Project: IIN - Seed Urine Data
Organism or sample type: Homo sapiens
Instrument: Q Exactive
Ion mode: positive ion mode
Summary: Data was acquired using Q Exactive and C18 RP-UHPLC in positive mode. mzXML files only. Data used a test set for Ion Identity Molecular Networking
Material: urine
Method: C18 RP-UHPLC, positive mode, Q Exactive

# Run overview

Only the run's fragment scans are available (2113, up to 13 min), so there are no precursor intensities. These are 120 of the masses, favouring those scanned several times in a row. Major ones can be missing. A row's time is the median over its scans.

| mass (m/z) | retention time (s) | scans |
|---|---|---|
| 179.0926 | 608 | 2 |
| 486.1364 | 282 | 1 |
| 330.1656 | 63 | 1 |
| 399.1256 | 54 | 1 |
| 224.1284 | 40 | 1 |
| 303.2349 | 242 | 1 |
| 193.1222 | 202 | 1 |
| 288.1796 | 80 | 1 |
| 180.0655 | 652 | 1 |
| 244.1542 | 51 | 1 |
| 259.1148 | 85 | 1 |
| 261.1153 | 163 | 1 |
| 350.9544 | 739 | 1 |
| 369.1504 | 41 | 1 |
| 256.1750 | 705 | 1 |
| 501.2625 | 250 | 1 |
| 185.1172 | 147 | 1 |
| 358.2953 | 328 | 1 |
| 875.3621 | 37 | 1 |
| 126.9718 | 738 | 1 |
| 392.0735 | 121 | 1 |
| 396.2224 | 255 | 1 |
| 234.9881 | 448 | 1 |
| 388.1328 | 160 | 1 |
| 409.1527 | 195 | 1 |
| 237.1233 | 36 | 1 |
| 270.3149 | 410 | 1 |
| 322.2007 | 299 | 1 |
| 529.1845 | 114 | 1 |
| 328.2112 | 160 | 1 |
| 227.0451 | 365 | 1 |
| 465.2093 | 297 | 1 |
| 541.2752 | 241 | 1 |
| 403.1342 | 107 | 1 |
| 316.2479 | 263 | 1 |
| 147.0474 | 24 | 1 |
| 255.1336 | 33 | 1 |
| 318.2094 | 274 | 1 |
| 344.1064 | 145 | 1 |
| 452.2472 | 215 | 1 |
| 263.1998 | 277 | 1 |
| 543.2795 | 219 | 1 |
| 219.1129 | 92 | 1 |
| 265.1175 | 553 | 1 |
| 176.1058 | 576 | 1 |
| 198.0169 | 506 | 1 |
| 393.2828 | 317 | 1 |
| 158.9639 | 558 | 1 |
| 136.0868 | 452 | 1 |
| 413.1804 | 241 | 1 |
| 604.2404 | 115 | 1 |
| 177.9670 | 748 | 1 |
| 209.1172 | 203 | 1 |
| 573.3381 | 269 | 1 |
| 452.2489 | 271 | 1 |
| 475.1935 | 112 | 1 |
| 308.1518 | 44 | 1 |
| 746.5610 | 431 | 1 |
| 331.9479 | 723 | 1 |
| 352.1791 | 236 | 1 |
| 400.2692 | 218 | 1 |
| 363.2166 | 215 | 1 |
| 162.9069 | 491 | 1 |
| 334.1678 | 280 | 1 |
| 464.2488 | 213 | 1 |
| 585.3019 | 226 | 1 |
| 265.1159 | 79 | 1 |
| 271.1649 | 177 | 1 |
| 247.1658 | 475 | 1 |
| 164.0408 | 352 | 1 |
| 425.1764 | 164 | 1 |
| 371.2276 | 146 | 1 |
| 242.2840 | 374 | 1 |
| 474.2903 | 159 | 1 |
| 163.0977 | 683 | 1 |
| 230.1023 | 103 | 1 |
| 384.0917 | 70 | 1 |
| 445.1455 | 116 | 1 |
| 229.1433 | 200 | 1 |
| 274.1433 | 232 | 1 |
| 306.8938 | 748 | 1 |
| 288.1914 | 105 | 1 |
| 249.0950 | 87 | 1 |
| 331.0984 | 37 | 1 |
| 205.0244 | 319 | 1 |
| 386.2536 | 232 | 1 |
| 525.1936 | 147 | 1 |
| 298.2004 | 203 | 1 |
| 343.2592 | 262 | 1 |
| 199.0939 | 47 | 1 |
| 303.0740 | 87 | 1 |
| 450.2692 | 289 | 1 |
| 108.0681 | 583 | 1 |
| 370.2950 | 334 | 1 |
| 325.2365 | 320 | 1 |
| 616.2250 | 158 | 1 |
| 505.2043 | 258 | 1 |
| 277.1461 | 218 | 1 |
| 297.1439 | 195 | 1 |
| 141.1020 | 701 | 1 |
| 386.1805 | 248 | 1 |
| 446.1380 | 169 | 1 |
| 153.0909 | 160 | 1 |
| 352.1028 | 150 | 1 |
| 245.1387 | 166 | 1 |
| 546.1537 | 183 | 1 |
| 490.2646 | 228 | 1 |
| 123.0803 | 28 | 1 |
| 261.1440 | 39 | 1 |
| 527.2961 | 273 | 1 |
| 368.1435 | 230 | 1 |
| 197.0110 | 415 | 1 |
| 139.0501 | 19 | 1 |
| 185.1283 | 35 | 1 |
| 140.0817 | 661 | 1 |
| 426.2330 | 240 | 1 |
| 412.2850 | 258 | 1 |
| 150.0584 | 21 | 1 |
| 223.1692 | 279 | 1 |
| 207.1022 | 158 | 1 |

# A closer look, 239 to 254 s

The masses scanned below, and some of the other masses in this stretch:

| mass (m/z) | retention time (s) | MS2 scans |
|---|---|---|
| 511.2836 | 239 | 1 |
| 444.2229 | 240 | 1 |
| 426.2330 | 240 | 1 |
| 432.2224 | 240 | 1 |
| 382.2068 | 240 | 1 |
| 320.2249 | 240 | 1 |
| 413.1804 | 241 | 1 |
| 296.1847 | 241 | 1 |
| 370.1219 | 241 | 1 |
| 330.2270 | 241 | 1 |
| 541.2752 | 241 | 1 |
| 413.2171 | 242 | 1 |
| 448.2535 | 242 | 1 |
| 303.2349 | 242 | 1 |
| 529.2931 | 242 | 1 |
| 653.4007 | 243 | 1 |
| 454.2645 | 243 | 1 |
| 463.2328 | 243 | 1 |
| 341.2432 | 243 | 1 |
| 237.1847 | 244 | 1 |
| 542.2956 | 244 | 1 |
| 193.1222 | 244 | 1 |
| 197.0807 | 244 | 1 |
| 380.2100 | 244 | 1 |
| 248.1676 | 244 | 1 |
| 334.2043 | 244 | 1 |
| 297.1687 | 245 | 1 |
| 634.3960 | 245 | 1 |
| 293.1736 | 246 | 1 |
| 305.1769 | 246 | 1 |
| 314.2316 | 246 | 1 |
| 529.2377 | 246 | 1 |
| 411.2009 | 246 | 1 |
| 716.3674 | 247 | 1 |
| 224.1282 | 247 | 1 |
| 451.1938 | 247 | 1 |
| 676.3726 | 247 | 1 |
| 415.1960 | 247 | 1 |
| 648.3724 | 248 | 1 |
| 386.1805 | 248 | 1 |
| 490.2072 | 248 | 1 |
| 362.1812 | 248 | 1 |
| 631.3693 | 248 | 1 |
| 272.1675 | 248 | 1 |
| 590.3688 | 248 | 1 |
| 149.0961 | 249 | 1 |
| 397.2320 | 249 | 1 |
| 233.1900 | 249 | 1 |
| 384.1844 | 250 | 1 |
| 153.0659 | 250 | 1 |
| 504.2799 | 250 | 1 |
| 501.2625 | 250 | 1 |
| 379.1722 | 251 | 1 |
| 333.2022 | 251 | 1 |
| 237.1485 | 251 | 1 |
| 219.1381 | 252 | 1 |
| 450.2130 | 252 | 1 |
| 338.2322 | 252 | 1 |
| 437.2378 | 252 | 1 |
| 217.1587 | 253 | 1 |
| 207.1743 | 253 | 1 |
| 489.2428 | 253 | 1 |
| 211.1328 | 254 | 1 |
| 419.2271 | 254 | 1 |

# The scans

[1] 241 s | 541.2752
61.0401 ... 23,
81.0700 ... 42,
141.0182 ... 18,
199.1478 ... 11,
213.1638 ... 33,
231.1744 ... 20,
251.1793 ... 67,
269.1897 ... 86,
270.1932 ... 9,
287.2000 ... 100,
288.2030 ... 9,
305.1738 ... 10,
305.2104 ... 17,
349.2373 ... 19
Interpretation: By mass alone: 81.0700 C6H9+. Ranked ion formulas (unconfirmed): C26H41N2O10+, score 0.39.

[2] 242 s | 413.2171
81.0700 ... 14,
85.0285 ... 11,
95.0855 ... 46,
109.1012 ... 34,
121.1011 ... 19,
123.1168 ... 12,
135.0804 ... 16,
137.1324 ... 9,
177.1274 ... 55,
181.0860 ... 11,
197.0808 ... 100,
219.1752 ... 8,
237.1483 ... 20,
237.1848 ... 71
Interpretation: Neutral losses: C6H8O6 to 237.1848. Ion C21H33O8+, likely [M+H]+ of C21H32O8; structure open.

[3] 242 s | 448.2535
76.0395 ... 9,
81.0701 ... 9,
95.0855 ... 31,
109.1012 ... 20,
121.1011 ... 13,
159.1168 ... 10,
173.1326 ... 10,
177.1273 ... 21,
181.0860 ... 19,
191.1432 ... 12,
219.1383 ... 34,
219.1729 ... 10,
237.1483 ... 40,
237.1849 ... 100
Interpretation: Ion C21H38NO9+, likely [M+NH4]+ of C21H34O9; structure open.

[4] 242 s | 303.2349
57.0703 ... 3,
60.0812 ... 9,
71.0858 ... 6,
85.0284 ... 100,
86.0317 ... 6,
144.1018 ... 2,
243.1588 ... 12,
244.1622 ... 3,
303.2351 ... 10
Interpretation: By mass alone: 85.0284 C4H5O2+, 71.0858 C5H11+, 60.0812 C3H10N+. Possible markers: 85.0284 (the acylcarnitine marker). Ranked ion formulas (unconfirmed): C17H35O2S+, score 0.35.

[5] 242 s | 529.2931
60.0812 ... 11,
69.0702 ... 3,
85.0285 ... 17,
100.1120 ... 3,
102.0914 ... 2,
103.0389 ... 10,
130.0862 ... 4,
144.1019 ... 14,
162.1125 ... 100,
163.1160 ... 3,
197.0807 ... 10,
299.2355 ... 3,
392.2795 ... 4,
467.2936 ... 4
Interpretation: By mass alone: 162.1125 C7H16NO3+, 144.1019 C7H14NO2+, 103.0389 C4H7O3+, 85.0285 C4H5O2+, 60.0812 C3H10N+. Possible markers: 85.0285 (the acylcarnitine marker). Ranked ion formulas (unconfirmed): C26H45N2O7S+, score 0.23.

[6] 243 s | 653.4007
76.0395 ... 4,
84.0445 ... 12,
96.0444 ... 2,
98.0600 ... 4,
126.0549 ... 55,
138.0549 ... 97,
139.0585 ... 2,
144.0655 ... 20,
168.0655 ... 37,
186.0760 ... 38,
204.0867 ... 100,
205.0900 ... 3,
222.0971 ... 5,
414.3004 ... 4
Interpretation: [M+H]+ of C34H56N2O10; a weak lead is CC(=O)NC1C(OC2CCC3(C)C(C2)CC(O)C2C3CCC3(C)C(C(C)CCC(=O)NCC(=O)O)CCC23)OC(CO)C(O)C1O or something close to it.

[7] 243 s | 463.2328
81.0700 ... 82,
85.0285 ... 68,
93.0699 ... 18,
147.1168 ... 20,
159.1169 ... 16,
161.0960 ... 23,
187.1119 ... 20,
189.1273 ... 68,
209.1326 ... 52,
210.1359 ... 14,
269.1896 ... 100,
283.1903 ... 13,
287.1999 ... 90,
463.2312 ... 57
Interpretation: Neutral losses: C6H8O6 to 287.1999. Ion C25H35O8+, likely [M+H]+ of C25H34O8; structure open.
Chance of each structure for C25H34O8 [M+H]+: 6-dehydrotestosterone 17-glucosiduronic acid, CC12CCC(=O)C=C1C=CC1C2CCC2(C)C(OC3OC(C(=O)O)C(O)C(O)C3O)CCC12, p=7% | CC12CCC3C(CC=C4C=C(OC5OC(C(=O)O)C(O)C(O)C5O)CCC43C)C1CCC2=O, p=5% | something else, p=88%

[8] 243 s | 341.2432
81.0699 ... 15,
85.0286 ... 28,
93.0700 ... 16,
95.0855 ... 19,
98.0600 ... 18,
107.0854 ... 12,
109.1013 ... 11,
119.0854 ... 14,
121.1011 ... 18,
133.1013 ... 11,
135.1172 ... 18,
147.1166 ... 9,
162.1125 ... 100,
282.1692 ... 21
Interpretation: Neutral losses: C3H9N to 282.1692. Tentative composition C18H33N2O4+.

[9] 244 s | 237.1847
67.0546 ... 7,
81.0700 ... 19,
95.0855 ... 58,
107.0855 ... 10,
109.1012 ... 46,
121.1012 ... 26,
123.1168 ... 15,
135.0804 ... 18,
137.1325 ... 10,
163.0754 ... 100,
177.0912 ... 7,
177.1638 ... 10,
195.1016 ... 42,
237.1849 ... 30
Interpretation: The ion is C15H25O2+.
Chance of each structure: farnesoic acid, CC(C)=CCCC(C)=CCCC(C)=CC(=O)O as [M+H]+, p=7% | CC(=CC(=O)O)CCC1C(C)(C)CCCC1(C)O as [M+H-H2O]+, p=3% | something else, p=90%

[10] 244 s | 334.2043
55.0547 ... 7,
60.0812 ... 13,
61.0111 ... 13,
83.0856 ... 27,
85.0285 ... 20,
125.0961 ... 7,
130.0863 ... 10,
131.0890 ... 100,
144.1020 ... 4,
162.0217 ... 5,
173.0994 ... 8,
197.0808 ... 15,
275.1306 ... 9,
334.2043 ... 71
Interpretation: By mass alone: 130.0863 C6H12NO2+, 85.0285 C4H5O2+, 83.0856 C6H11+, 60.0812 C3H10N+, 55.0547 C4H7+. Possible markers: 85.0285 (the acylcarnitine marker). Ranked ion formulas (unconfirmed): C16H32NO4S+, score 0.77. Top candidate: [M+H]+ of C16H31NO4S.

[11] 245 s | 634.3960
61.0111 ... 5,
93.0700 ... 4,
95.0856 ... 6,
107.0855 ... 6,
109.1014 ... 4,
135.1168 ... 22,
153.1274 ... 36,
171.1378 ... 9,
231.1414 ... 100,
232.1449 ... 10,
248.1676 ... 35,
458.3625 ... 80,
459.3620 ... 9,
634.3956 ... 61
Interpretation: Neutral losses: C6H8O6 to 458.3625. By mass alone: 153.1274 C10H17O+, 135.1168 C10H15+, 107.0855 C8H11+, 95.0856 C7H11+.

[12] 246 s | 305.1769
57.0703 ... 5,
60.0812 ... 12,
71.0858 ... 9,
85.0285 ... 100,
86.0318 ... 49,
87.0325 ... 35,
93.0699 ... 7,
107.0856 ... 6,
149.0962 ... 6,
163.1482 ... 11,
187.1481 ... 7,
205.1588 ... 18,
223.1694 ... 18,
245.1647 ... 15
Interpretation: By mass alone: 163.1482 C12H19+, 93.0699 C7H9+, 85.0285 C4H5O2+, 71.0858 C5H11+, 60.0812 C3H10N+. Possible markers: 85.0285 (the acylcarnitine marker).

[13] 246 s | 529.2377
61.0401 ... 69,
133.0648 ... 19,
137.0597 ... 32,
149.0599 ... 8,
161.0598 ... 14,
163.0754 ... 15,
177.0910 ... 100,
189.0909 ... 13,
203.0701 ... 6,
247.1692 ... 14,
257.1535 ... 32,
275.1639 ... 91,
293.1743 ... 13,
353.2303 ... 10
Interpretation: Ranked ion formulas (unconfirmed): C24H37N2O11+, score 0.16.

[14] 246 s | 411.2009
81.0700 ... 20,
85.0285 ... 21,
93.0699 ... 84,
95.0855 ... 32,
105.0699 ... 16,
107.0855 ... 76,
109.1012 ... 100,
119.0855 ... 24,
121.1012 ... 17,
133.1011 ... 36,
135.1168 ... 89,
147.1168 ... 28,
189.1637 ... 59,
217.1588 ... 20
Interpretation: Tentative composition C21H31O8+.

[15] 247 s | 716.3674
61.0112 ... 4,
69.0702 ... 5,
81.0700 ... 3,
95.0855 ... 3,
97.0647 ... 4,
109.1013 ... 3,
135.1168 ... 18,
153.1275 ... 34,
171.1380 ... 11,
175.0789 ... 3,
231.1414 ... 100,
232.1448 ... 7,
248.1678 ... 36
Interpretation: By mass alone: 171.1380 C10H19O2+, 153.1275 C10H17O+, 135.1168 C10H15+, 69.0702 C5H9+. Ranked ion formulas (unconfirmed): C35H58NO12S+, score 0.62.

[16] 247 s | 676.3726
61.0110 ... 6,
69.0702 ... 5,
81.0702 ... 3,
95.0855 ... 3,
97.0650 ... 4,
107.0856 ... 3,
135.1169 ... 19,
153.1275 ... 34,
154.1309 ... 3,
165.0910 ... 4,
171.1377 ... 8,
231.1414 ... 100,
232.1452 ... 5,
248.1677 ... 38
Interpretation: By mass alone: 153.1275 C10H17O+, 135.1169 C10H15+. Ranked ion formulas (unconfirmed): C33H58NO11S+, score 0.58.

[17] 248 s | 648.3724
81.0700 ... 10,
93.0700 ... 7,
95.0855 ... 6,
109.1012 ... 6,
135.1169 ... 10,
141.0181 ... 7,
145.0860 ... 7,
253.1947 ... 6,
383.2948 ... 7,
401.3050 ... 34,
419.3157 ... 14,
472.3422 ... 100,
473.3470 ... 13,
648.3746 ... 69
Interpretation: Neutral losses: C6H8O6 to 472.3422. Tentative composition C35H54NO10+.

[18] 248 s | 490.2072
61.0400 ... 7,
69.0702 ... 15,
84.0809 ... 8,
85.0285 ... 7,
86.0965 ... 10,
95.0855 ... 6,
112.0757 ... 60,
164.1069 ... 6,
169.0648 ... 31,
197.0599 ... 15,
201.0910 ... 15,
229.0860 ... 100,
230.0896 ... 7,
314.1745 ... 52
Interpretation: Neutral losses: C6H8O6 to 314.1745. Ion C25H32NO9+, likely [M+H]+ of C25H31NO9; structure open.
Chance of each structure for C25H31NO9 [M+H]+: COc1cc(C=CC=CC=CC(=O)N2CCCCC2)ccc1OC1OC(C(=O)O)C(O)C(O)C1O (in silico), p=15% | something else, p=85%

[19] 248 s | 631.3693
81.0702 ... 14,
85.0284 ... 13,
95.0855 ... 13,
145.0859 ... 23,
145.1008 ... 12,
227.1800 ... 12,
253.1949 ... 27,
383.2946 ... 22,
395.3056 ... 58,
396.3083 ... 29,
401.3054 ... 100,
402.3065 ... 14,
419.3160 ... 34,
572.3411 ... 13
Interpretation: Ion C32H55O12+, likely [M+H]+ of C32H54O12; structure open. Likely class: Steroids and steroid derivatives.

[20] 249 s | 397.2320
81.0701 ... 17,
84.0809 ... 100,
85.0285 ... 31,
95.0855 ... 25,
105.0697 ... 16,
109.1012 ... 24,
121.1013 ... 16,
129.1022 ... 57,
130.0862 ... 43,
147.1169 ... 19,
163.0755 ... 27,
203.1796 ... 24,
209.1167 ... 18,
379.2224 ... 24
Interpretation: Neutral losses: H2O to 379.2224. Tentative composition C20H33N2O6+.

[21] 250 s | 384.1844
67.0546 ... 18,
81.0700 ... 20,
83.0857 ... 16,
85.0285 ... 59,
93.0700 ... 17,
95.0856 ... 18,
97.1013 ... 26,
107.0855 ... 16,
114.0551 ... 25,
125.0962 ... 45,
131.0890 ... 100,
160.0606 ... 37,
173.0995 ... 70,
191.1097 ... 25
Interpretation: Tentative composition C19H30NO5S+. Another ion of the same compound would help confirm this.

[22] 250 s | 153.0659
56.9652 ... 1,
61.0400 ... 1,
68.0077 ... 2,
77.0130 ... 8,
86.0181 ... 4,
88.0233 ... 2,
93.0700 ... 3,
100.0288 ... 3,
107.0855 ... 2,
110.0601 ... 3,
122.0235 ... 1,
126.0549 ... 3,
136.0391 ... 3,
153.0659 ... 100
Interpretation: Neutral losses: NH3 to 136.0391, HCN to 126.0549, CH5N to 122.0235, HNCO to 110.0601. [M+H]+ of C7H8N2O2, probably N1-Methyl-2-pyridone-5-carboxamide, Cn1cc(C(N)=O)ccc1=O.
Chance of each structure for C7H8N2O2 [M+H]+: N1-Methyl-2-pyridone-5-carboxamide, Cn1cc(C(N)=O)ccc1=O, p=83% | something else, p=17%

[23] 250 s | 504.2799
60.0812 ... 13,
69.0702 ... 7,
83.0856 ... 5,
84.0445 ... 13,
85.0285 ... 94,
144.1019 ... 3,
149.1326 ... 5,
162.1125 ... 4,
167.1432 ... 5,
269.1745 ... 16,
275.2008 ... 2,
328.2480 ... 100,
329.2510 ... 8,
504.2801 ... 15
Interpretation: Neutral losses: C6H8O6 to 328.2480. Tentative composition C24H42NO10+. This scan alone may not settle the call.

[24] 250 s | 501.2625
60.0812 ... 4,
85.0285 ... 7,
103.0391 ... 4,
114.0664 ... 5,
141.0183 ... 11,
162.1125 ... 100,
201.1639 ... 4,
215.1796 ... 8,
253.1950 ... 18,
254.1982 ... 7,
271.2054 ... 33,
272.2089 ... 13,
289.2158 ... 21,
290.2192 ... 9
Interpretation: By mass alone: 162.1125 C7H16NO3+, 85.0285 C4H5O2+. Ranked ion formulas (unconfirmed): C24H41N2O7S+, score 0.13.

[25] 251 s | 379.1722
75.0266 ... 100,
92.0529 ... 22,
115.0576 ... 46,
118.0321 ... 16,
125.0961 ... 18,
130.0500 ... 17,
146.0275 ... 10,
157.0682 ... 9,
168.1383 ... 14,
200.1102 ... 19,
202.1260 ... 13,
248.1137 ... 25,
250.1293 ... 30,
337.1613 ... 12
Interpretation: Neutral losses: C2H2O to 337.1613, C5H7NO3 to 250.1293. Ion C16H31N2O4S2+, likely [M+H]+ of C16H30N2O4S2; structure open. Likely class: Carboxylic acids and derivatives.

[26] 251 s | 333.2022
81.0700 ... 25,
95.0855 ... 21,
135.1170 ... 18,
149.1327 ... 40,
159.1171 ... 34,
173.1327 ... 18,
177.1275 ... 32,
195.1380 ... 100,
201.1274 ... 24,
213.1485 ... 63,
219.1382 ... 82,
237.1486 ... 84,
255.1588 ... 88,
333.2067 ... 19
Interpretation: By mass alone: 149.1327 C11H17+, 135.1170 C10H15+, 95.0855 C7H11+, 81.0700 C6H9+. Ranked ion formulas (unconfirmed): C15H29N2O6+, score 0.60. Top candidate: [M+H]+ of C15H28N2O6.

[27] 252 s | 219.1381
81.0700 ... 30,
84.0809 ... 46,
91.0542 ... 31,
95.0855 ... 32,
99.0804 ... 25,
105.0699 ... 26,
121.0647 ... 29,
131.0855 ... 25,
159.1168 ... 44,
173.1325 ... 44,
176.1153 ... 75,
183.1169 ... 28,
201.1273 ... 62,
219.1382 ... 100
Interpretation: Neutral losses: H2O to 201.1273, 2 H2O to 183.1169, CH2O2 to 173.1325, C2H4O2 to 159.1168. By mass alone: 173.1325 C13H17+, 159.1168 C12H15+, 95.0855 C7H11+, 91.0542 C7H7+, 84.0809 C5H10N+. Possible markers: 91.0542 (benzyl or tropylium), 84.0809 (lysine or pipecolate immonium).

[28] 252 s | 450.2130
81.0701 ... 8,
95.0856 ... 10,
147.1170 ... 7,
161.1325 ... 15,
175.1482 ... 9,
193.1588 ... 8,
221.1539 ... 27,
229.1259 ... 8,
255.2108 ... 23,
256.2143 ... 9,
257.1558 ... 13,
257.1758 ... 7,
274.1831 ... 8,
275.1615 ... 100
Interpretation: By mass alone: 161.1325 C12H17+, 147.1170 C11H15+, 95.0856 C7H11+, 81.0701 C6H9+.

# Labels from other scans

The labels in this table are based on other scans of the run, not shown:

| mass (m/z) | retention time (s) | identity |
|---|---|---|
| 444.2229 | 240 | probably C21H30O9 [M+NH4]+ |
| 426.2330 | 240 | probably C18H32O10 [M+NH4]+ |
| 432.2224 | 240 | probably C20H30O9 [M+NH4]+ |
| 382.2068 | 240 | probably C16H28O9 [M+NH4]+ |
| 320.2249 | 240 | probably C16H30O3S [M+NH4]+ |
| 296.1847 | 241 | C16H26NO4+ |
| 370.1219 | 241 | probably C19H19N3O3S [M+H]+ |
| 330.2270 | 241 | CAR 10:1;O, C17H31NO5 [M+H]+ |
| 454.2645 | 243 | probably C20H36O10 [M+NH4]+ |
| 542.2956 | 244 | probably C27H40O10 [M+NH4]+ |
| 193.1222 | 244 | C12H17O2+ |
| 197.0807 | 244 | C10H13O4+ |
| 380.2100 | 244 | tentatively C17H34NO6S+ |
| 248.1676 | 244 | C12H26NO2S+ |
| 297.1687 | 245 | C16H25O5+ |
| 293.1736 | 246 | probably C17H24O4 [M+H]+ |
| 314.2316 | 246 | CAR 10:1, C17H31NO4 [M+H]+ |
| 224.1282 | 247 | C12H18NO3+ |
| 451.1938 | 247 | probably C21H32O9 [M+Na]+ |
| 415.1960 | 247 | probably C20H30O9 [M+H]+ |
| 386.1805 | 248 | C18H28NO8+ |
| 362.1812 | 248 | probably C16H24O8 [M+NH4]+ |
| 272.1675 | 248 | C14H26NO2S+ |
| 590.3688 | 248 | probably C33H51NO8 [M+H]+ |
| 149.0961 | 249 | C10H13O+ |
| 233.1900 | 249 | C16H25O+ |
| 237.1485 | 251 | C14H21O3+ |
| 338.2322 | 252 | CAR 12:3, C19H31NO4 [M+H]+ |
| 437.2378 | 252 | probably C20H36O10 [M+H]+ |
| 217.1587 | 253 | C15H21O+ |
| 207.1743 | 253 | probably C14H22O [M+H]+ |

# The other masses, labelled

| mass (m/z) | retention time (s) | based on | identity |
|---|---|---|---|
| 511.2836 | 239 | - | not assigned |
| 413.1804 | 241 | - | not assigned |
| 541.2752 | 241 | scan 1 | not assigned |
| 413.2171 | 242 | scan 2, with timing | probably [M+H-H2O]+ of the molecule that gives 448.2535 (C21H34O9) |
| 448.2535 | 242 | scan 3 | probably C21H34O9 [M+NH4]+ |
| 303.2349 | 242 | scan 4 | not assigned |
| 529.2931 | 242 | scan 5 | not assigned |
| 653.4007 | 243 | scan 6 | tentatively CC(=O)NC1C(OC2CCC3(C)C(C2)CC(O)C2C3CCC3(C)C(C(C)CCC(=O)NCC(=O)O)CCC23)OC(CO)C(O)C1O or an isomer, C34H56N2O10 [M+H]+ |
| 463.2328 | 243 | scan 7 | probably C25H34O8 [M+H]+ |
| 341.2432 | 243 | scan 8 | tentatively C18H33N2O4+ |
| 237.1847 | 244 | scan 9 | C15H25O2+ |
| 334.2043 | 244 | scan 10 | not assigned |
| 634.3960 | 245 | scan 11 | not assigned |
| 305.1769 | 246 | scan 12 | not assigned |
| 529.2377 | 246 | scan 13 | not assigned |
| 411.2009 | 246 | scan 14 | tentatively C21H31O8+ |
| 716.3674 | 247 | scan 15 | not assigned |
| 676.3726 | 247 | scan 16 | not assigned |
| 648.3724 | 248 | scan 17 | tentatively C35H54NO10+ |
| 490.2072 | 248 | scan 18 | probably C25H31NO9 [M+H]+ |
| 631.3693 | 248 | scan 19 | probably C32H54O12 [M+H]+ |
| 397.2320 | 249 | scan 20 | tentatively C20H33N2O6+ |
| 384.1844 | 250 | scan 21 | tentatively C19H30NO5S+ |
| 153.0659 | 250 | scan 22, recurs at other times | likely N1-Methyl-2-pyridone-5-carboxamide, C7H8N2O2 [M+H]+ (perhaps background, or a peak's tail) |
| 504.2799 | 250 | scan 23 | tentatively C24H42NO10+ |
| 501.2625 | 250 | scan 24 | not assigned |
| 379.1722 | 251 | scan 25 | probably C16H30N2O4S2 [M+H]+ |
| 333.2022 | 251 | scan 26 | not assigned |
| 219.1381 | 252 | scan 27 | not assigned |
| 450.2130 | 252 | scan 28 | not assigned |
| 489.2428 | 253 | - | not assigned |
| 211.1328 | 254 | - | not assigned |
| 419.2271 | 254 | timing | probably [M+H-H2O]+ of the molecule that gives 437.2378 (C20H36O10) |

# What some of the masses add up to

- At 242 s, 2 masses probably come from one molecule, C21H34O9: 448.2535 [M+NH4]+ and 413.2171 [M+H-H2O]+.
- At 252 s, 2 masses probably come from one molecule, C20H36O10: 437.2378 [M+H]+ and 419.2271 [M+H-H2O]+.